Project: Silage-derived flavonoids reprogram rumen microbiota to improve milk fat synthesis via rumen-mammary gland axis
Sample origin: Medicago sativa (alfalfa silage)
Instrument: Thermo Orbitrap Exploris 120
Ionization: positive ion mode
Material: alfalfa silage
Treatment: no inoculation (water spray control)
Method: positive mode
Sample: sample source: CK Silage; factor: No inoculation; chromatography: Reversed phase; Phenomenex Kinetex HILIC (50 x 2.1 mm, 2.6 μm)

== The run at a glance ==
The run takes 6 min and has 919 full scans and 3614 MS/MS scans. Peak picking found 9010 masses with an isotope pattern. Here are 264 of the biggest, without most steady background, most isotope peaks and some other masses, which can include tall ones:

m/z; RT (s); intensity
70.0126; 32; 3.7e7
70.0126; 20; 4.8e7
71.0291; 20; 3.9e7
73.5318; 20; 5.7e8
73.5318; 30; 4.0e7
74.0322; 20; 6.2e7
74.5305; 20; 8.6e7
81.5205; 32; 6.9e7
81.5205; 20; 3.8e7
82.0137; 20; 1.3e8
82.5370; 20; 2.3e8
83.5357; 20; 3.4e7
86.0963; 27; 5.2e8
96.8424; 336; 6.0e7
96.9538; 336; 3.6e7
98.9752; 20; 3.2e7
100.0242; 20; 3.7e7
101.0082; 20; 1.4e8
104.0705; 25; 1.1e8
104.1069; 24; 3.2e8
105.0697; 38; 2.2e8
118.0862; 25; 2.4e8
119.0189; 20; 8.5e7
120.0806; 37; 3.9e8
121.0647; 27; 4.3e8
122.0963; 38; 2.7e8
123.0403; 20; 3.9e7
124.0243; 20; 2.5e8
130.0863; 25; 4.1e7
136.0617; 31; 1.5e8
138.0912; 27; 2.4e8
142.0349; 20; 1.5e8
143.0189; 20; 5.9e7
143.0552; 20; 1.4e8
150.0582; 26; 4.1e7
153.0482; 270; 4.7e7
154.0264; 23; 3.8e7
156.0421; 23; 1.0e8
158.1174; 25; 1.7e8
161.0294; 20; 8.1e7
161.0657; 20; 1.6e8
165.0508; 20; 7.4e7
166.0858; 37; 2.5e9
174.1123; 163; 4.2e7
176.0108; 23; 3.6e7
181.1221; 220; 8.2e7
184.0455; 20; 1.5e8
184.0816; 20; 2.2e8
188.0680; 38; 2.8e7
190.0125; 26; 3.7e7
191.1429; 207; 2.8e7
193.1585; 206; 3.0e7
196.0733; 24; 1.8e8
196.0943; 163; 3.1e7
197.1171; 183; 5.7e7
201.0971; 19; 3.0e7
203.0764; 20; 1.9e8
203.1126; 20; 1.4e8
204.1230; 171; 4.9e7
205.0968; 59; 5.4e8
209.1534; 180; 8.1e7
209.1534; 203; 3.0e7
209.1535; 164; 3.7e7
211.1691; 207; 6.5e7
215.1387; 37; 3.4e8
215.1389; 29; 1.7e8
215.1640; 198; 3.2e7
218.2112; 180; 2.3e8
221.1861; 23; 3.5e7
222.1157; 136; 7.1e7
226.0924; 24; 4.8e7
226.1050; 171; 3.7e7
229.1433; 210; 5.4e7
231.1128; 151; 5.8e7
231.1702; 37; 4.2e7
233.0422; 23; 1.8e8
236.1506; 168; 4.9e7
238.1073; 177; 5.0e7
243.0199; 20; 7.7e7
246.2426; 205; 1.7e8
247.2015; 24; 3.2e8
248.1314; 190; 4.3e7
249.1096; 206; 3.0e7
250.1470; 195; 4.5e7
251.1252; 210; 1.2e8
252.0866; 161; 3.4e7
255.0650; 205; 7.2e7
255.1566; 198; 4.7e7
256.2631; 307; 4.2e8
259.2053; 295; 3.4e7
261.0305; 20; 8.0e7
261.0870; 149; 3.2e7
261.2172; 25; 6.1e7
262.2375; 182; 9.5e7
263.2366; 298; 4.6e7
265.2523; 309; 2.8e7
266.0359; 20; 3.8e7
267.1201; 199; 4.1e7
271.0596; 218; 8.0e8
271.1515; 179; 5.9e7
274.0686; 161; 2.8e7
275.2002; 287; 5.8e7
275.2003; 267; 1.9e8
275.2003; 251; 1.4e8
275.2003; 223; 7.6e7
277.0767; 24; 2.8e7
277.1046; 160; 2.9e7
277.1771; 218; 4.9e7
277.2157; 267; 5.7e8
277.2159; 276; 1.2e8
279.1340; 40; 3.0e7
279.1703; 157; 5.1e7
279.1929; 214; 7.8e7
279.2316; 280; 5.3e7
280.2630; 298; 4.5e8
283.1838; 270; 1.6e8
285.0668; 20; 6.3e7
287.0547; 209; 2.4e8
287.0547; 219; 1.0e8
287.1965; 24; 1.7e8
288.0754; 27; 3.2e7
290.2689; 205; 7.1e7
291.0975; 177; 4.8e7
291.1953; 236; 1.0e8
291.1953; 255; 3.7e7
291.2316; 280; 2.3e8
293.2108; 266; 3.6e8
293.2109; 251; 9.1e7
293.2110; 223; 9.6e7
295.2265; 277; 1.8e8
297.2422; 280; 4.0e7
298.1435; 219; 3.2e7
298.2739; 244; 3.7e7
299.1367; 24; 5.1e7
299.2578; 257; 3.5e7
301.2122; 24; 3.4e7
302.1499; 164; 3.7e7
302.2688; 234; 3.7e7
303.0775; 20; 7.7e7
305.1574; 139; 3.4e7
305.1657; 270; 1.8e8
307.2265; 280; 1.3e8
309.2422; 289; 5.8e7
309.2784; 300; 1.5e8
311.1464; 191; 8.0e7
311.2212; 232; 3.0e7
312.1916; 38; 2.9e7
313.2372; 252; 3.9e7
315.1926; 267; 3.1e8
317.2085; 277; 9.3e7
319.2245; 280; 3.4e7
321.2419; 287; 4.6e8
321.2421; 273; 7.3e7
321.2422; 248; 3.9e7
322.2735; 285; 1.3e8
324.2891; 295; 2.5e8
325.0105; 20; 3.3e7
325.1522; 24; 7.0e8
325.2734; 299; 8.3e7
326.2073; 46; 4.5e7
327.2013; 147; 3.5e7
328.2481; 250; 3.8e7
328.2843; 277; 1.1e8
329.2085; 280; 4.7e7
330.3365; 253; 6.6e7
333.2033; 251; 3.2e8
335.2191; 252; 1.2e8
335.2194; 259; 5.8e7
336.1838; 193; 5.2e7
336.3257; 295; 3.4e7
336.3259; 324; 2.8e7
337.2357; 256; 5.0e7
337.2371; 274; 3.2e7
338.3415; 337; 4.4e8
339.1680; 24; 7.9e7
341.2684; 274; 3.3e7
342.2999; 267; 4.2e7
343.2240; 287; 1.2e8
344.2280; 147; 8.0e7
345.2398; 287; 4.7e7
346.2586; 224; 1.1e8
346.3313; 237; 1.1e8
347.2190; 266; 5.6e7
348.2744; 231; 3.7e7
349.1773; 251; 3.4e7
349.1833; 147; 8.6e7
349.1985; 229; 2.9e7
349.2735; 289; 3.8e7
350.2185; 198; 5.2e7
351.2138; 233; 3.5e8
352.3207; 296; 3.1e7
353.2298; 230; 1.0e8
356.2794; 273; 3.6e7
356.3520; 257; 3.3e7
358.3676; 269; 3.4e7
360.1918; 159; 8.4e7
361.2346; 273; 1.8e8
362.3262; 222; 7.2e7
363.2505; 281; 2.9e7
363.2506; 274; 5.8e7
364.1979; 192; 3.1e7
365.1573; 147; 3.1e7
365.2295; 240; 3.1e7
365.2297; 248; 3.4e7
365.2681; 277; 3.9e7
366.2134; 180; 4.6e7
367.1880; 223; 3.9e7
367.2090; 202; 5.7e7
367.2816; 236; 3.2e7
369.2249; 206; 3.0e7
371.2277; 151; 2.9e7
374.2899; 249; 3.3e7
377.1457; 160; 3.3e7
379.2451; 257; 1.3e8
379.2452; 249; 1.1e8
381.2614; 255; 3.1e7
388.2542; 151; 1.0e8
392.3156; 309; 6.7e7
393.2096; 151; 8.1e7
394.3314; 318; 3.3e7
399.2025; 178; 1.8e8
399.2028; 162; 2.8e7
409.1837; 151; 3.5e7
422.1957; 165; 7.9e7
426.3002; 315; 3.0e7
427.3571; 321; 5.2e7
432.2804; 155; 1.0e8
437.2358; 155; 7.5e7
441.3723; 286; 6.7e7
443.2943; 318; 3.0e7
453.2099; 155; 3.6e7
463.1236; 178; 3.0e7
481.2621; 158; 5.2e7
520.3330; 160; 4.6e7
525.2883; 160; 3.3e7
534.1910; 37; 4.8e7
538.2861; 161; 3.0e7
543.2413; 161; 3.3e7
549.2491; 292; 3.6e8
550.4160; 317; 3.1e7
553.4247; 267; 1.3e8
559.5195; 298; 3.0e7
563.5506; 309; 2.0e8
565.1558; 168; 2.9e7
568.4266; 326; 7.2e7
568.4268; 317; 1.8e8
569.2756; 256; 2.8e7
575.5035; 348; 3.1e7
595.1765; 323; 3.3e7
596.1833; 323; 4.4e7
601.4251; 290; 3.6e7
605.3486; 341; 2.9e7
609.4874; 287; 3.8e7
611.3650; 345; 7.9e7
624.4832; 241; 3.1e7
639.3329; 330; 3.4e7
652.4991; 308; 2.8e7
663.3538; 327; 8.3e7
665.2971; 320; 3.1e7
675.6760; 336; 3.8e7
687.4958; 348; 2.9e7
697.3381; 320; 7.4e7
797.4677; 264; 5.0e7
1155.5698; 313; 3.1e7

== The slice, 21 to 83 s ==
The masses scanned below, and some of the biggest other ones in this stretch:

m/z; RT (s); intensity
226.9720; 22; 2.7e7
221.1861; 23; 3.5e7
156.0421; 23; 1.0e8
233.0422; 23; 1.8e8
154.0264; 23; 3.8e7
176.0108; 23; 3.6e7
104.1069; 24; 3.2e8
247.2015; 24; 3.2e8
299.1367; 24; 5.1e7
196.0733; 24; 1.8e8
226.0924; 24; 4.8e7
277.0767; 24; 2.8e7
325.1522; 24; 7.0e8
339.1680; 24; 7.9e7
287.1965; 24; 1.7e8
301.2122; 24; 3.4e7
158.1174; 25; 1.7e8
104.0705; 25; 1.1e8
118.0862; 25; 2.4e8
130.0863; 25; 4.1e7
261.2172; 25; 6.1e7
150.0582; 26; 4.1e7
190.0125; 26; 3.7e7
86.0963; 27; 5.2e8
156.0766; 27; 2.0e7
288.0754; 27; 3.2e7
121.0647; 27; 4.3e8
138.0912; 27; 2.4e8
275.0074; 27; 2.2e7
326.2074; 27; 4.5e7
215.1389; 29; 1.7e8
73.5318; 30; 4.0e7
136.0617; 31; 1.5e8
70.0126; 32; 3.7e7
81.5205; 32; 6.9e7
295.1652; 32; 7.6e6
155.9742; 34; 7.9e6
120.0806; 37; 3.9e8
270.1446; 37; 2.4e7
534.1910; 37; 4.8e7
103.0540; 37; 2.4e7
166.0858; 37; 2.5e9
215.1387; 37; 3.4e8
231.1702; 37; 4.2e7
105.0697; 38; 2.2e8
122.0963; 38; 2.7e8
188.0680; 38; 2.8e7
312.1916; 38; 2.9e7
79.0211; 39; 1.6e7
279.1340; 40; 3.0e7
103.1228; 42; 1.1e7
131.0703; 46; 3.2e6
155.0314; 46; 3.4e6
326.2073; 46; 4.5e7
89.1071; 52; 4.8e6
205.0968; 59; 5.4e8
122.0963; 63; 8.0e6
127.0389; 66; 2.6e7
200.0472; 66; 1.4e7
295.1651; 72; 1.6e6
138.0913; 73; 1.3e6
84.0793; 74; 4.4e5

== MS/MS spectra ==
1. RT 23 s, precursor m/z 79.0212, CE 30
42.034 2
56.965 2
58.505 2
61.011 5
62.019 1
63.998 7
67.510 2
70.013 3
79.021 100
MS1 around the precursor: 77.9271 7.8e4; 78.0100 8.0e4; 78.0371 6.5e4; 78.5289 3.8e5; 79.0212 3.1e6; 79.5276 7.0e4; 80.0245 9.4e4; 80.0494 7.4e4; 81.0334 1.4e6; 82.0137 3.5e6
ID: Likely Dimethyl sulfoxide, C[S+](C)[O-] (C2H6OS, [M+H]+). Likely class: Sulfoxides.
Peaks: 79.021 = C2H7OS+ (precursor) | 61.011 = C2H5S+
Ranked candidates for C2H6OS [M+H]+: Dimethyl sulfoxide, C[S+](C)[O-] (0.85) | 2-Mercaptoethanol, OCCS (0.10) | not listed (0.05)

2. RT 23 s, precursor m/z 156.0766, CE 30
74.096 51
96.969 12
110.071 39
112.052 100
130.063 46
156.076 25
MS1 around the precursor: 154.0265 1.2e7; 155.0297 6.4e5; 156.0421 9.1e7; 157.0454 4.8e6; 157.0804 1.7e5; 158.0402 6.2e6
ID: Composition C6H10N3O2+; not identified further. The spectrum may be mixed.

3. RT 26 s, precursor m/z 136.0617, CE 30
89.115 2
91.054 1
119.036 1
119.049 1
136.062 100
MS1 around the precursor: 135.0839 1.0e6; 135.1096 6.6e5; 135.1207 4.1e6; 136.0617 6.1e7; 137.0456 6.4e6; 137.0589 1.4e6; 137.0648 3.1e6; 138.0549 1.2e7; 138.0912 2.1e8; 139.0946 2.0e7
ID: Best ion formula, uncertain: C5H6N5+.

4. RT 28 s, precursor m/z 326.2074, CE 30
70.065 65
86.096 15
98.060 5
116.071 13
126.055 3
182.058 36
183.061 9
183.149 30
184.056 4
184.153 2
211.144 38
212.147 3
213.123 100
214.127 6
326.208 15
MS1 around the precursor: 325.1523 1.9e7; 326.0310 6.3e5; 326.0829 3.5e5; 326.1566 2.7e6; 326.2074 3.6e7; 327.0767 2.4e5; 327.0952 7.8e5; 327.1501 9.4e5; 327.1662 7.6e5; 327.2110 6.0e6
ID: C16H28N3O4+; most likely C16H27N3O4 as [M+H]+. No structure assigned. Likely class: Polypeptides.
Peaks: 326.208 = C16H28N3O4+ (precursor) | 213.123 = C10H17N2O3+ | 211.144 = C11H19N2O2+ | 183.149 = C10H19N2O+ | 182.058 = C9H10O4+• | 116.071 = C5H10NO2+ | 98.060 = C5H8NO+ | 86.096 = C5H12N+ | 70.065 = C4H8N+
Ranked candidates for C16H27N3O4 [M+H]+: Leu-Pro-Pro, CC(C)CC(N)C(=O)N1CCCC1C(=O)N1CCCC1C(=O)O (0.24) | Ile-Pro-Pro, CCC(C)C(N)C(=O)N1CCCC1C(=O)N1CCCC1C(=O)O (0.23) | not listed (0.53)

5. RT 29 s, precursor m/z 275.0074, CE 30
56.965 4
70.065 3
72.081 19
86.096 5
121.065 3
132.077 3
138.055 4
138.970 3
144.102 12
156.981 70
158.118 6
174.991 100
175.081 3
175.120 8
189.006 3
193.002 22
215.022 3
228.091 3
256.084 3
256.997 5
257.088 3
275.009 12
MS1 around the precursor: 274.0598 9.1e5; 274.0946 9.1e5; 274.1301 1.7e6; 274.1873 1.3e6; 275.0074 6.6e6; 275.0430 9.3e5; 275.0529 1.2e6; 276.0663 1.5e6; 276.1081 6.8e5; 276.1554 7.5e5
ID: Reads as metal adduct ion.

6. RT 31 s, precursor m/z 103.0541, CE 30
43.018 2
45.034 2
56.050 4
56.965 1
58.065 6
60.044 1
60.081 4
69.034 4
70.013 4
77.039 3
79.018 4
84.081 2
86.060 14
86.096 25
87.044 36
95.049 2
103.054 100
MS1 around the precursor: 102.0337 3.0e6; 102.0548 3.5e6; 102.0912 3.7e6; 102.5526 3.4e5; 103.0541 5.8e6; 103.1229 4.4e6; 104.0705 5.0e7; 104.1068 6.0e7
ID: Low-mass fragments fit 77.039 C6H5+.

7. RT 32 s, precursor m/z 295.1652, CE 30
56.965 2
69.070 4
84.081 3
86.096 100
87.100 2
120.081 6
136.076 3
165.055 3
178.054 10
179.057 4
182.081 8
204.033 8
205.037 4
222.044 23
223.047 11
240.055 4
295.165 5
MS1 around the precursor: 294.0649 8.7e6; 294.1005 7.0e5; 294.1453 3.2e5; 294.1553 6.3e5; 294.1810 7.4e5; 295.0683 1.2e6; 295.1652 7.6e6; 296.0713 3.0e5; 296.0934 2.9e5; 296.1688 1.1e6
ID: C15H23N2O4+; most likely C15H22N2O4 as [M+H]+. No structure assigned. Likely class: Carboxylic acids and derivatives.
Peaks: 295.165 = C15H23N2O4+ (precursor) | 182.081 = C9H12NO3+ | 120.081 = C8H10N+ | 86.096 = C5H12N+
Ranked candidates for C15H22N2O4 [M+H]+: Ile-Tyr, CCC(C)C(N)C(=O)NC(Cc1ccc(O)cc1)C(=O)O (0.15) | H-Leu-Tyr-OH, CC(C)CC(N)C(=O)NC(Cc1ccc(O)cc1)C(=O)O (0.11) | not listed (0.74)

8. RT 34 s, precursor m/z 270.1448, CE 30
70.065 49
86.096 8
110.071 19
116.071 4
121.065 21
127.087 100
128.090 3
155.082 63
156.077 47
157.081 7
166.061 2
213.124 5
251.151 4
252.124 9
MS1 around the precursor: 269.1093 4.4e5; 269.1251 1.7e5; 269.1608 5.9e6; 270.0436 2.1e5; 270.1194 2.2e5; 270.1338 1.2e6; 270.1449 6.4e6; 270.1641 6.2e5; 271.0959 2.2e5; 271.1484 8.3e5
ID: Likely Gly-Pro-Pro, NCC(=O)N1CCCC1C(=O)N1CCCC1C(=O)O or a close isomer (C12H19N3O4, [M+H]+). Likely class: Polypeptides.
Peaks: 213.124 = C10H17N2O3+ | 156.077 = C6H10N3O2+ | 155.082 = C7H11N2O2+ | 127.087 = C6H11N2O+ | 121.065 = C8H9O+ | 116.071 = C5H10NO2+ | 110.071 = C5H8N3+ | 86.096 = C5H12N+ | 70.065 = C4H8N+

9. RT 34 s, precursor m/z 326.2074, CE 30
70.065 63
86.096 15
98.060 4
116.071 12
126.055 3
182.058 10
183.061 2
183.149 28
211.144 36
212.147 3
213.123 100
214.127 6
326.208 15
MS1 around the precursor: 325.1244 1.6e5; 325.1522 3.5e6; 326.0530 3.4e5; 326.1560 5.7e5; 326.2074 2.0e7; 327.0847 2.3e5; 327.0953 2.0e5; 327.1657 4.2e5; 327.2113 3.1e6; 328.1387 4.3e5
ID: C16H28N3O4+; most likely C16H27N3O4 as [M+H]+. No structure assigned. Likely class: Polypeptides.
Peaks: 326.208 = C16H28N3O4+ (precursor) | 213.123 = C10H17N2O3+ | 211.144 = C11H19N2O2+ | 183.149 = C10H19N2O+ | 116.071 = C5H10NO2+ | 98.060 = C5H8NO+ | 86.096 = C5H12N+ | 70.065 = C4H8N+
Ranked candidates for C16H27N3O4 [M+H]+: Leu-Pro-Pro, CC(C)CC(N)C(=O)N1CCCC1C(=O)N1CCCC1C(=O)O (0.24) | Ile-Pro-Pro, CCC(C)C(N)C(=O)N1CCCC1C(=O)N1CCCC1C(=O)O (0.23) | not listed (0.53)

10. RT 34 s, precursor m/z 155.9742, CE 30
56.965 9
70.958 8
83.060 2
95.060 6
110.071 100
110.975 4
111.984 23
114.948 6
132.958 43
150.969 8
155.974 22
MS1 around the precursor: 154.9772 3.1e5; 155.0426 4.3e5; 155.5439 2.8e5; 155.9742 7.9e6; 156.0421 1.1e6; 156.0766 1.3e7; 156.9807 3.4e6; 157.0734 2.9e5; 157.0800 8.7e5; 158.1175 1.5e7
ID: Reads as inorganic or metal-containing ion. The spectrum may be mixed.

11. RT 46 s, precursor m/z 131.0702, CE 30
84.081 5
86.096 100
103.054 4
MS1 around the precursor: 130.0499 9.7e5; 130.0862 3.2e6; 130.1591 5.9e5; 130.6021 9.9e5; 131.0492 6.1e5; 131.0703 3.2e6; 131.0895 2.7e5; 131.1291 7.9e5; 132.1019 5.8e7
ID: No annotation. The spectrum may be mixed.

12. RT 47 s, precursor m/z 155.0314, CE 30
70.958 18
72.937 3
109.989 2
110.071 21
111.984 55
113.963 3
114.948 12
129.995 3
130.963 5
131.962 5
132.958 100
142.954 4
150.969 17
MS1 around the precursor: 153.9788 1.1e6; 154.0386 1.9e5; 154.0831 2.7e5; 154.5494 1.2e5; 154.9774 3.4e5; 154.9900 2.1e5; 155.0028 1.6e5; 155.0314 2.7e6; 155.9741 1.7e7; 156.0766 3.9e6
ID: Composition C5H8NaO4+; not identified further. This ion alone may not settle the call. Much of the strong signal is not assigned to this ion.

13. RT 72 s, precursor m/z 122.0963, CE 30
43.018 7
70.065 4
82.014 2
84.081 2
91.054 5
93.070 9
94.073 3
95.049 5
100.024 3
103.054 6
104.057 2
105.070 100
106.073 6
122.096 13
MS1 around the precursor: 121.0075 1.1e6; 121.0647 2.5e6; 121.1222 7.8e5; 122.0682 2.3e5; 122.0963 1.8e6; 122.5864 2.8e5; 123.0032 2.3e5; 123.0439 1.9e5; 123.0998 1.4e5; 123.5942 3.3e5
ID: Composition C8H12N+; not identified further. Likely class: Benzene and substituted derivatives.
Peaks: 122.096 = C8H12N+ (precursor) | 105.070 = C8H9+ | 93.070 = C7H9+ | 91.054 = C7H7+

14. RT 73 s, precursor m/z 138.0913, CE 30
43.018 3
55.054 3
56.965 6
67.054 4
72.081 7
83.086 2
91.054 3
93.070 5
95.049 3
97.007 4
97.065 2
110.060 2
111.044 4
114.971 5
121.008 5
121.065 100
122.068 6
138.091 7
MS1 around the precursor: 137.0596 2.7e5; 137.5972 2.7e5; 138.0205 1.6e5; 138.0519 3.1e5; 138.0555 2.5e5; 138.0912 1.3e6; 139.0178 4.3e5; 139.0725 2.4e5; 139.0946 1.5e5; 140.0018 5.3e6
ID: Composition C8H12NO+; not identified further.
Peaks: 138.091 = C8H12NO+ (precursor) | 121.065 = C8H9O+ | 93.070 = C7H9+ | 72.081 = C4H10N+ | 67.054 = C5H7+

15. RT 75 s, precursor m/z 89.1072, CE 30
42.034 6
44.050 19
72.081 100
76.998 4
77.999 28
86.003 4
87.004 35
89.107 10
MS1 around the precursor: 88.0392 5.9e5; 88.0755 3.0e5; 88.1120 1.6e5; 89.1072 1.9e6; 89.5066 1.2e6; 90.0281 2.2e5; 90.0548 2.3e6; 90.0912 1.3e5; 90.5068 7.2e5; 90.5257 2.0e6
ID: C4H13N2+; most likely C4H12N2 as [M+H]+. No structure assigned. Likely class: Organonitrogen compounds.
Peaks: 89.107 = C4H13N2+ (precursor) | 72.081 = C4H10N+ | 44.050 = C2H6N+ | 42.034 = C2H4N+
Ranked candidates for C4H12N2 [M+H]+: N-Ethylethylenediamine, CCNCCN (0.10) | Putrescine, NCCCCN (0.10) | not listed (0.80)

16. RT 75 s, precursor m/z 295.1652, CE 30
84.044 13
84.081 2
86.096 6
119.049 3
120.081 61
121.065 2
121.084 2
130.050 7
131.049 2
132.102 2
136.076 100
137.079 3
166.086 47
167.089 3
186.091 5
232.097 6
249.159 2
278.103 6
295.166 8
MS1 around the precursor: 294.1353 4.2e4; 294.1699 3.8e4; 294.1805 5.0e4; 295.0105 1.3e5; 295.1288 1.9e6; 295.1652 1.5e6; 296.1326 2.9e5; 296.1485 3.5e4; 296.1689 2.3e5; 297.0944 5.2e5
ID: C15H22N2O4, [M+H]+: H-Tyr-Leu-OH or an isomer (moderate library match). CC(C)CC(NC(=O)C(N)Cc1ccc(O)cc1)C(=O)O.
Peaks: 295.166 = C15H23N2O4+ (precursor) | 166.086 = C9H12NO2+ | 136.076 = C8H10NO+ | 132.102 = C6H14NO2+ | 121.065 = C8H9O+ | 120.081 = C8H10N+ | 119.049 = C8H7O+ | 86.096 = C5H12N+ | 84.081 = C5H10N+ | 84.044 = C4H6NO+

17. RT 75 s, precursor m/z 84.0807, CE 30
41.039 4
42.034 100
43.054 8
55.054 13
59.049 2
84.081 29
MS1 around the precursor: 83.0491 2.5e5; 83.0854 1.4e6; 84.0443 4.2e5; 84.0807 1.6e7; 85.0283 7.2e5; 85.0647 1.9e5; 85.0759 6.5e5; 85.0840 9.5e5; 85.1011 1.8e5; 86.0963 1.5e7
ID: Composition C5H10N+; not identified further. Likely class: Organonitrogen compounds.
Peaks: 84.081 = C5H10N+ (precursor) | 55.054 = C4H7+ | 43.054 = C3H7+ | 42.034 = C2H4N+ | 41.039 = C3H5+

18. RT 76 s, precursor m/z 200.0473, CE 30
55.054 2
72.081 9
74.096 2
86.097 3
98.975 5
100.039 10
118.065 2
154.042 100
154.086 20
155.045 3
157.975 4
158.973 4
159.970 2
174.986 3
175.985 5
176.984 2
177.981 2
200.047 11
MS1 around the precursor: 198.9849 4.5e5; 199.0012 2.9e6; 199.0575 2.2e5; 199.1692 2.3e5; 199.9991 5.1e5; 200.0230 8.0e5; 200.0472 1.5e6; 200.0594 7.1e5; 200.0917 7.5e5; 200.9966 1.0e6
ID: C9H11ClNO2+; most likely C9H10ClNO2 as [M+H]+. No structure assigned.
Peaks: 200.047 = C9H11ClNO2+ (precursor) | 154.042 = C8H9ClN+ | 100.039 = C4H6NO2+
Ranked candidates for C9H10ClNO2 [M+H]+: Fenclonine, NC(Cc1ccc(Cl)cc1)C(=O)O (0.11) | 2-Chloro-phenylalanine, NC(Cc1ccccc1Cl)C(=O)O (0.05) | 3-chloro-phenylalanine, NC(Cc1cccc(Cl)c1)C(=O)O (0.05) | not listed (0.79)

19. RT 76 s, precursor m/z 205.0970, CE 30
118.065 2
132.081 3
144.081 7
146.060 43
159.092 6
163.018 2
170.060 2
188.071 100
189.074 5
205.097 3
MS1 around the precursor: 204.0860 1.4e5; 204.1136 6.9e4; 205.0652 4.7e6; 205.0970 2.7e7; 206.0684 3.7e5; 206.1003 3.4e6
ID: Neutral formula C11H12N2O2 ([M+H]+); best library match Tryptophan, SMILES NC(Cc1c[nH]c2ccccc12)C(=O)O. The spectrum does not separate it from O=C(O)CNCc1c[nH]c2ccccc12.
Peaks: 205.097 = C11H13N2O2+ (precursor) | 188.071 = C11H10NO2+ | 170.060 = C11H8NO+ | 159.092 = C10H11N2+ | 146.060 = C9H8NO+ | 144.081 = C10H10N+ | 132.081 = C9H10N+ | 118.065 = C8H8N+

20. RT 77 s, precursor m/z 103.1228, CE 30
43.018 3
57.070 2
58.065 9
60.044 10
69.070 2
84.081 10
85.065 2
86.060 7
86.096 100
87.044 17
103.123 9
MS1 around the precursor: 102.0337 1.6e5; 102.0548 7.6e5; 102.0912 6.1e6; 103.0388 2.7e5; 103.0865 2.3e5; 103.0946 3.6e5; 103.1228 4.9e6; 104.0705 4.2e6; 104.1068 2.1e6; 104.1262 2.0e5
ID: C5H14N2, seen as [M+H]+; assigned to Cadaverine, NCCCCCN. Likely class: Organonitrogen compounds.
Peaks: 103.123 = C5H15N2+ (precursor) | 86.096 = C5H12N+ | 58.065 = C3H8N+
Ranked candidates for C5H14N2 [M+H]+: Cadaverine, NCCCCCN (0.91) | not listed (0.09)

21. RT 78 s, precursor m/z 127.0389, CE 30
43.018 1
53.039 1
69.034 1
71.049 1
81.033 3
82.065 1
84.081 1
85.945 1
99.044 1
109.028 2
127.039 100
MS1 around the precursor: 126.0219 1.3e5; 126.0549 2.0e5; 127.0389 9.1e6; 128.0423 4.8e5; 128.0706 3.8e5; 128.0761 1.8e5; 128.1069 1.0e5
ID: Level 4: C6H7O3+.
Peaks: 127.039 = C6H7O3+ (precursor) | 109.028 = C6H5O2+ | 99.044 = C5H7O2+ | 81.033 = C5H5O+ | 71.049 = C4H7O+ | 69.034 = C4H5O+ | 53.039 = C4H5+ | 43.018 = C2H3O+

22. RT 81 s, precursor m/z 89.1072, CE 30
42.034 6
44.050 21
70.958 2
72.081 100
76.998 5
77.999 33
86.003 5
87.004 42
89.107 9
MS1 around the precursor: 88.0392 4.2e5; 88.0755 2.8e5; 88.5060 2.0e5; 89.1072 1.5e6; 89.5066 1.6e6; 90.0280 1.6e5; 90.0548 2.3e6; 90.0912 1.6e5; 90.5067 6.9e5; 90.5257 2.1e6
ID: C4H13N2+; most likely C4H12N2 as [M+H]+. No structure assigned. Likely class: Organonitrogen compounds.
Peaks: 89.107 = C4H13N2+ (precursor) | 72.081 = C4H10N+ | 44.050 = C2H6N+ | 42.034 = C2H4N+
Ranked candidates for C4H12N2 [M+H]+: N-Ethylethylenediamine, CCNCCN (0.10) | Putrescine, NCCCCN (0.10) | not listed (0.80)

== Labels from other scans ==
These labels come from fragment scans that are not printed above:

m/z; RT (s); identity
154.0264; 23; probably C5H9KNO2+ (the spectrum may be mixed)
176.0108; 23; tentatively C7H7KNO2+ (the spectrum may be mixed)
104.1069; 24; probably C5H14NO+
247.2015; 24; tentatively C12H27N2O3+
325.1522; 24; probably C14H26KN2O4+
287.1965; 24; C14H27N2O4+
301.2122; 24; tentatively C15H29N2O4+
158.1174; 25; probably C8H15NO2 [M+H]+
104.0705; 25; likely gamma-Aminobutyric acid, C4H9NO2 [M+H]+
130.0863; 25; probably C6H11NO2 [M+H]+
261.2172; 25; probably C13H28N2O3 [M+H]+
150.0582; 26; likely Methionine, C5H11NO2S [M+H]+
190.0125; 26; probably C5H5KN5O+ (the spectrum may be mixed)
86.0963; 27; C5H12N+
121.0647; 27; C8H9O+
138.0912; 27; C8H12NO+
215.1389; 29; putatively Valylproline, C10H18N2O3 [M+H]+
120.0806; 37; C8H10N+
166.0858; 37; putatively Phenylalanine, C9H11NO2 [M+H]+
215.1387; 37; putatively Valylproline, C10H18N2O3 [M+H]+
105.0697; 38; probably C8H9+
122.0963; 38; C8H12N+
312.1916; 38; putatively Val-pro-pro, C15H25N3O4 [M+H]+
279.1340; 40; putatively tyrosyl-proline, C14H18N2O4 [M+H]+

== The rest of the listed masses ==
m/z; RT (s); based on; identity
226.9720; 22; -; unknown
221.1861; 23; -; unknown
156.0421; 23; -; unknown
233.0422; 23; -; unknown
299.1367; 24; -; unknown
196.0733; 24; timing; probably [M+K]+ of the molecule that gives 158.1174 (C8H15NO2)
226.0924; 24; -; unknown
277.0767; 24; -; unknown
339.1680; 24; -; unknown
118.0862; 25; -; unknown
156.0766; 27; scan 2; probably C6H10N3O2+ (the spectrum may be mixed)
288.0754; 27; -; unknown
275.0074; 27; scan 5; probably a metal adduct ion
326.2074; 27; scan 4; probably C16H27N3O4 [M+H]+
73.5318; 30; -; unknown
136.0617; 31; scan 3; tentatively C5H6N5+
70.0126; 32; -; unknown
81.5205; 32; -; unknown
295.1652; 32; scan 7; probably C15H22N2O4 [M+H]+
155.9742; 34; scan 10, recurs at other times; probably an inorganic or metal-containing ion (perhaps background, or a peak's tail)
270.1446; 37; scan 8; likely Gly-Pro-Pro or an isomer, C12H19N3O4 [M+H]+
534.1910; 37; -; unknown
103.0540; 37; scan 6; unknown
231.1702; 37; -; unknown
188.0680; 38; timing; probably [M+Na]+ of the molecule that gives 166.0858 (putatively Phenylalanine)
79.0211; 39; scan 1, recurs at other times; likely Dimethyl sulfoxide, C2H6OS [M+H]+, usually a lab contaminant (perhaps background, or a peak's tail)
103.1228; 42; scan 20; Cadaverine, C5H14N2 [M+H]+
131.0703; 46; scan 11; unknown
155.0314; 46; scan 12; probably C5H8NaO4+ (the spectrum may be mixed)
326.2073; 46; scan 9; probably C16H27N3O4 [M+H]+
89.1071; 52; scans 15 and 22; probably C4H12N2 [M+H]+
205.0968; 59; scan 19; putatively Tryptophan or an isomer, C11H12N2O2 [M+H]+
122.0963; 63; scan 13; C8H12N+
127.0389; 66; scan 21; C6H7O3+
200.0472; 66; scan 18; probably C9H10ClNO2 [M+H]+
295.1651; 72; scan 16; tentatively H-Tyr-Leu-OH or an isomer, C15H22N2O4 [M+H]+
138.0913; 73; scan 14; C8H12NO+
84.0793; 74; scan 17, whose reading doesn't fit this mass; unknown

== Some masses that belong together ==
- At 25 s, 2 masses probably come from one molecule, C8H15NO2: 158.1174 [M+H]+ and 196.0733 [M+K]+.
- At 37 s, 2 masses probably come from one molecule, putatively Phenylalanine (C9H11NO2): 166.0858 [M+H]+ and 188.0680 [M+Na]+.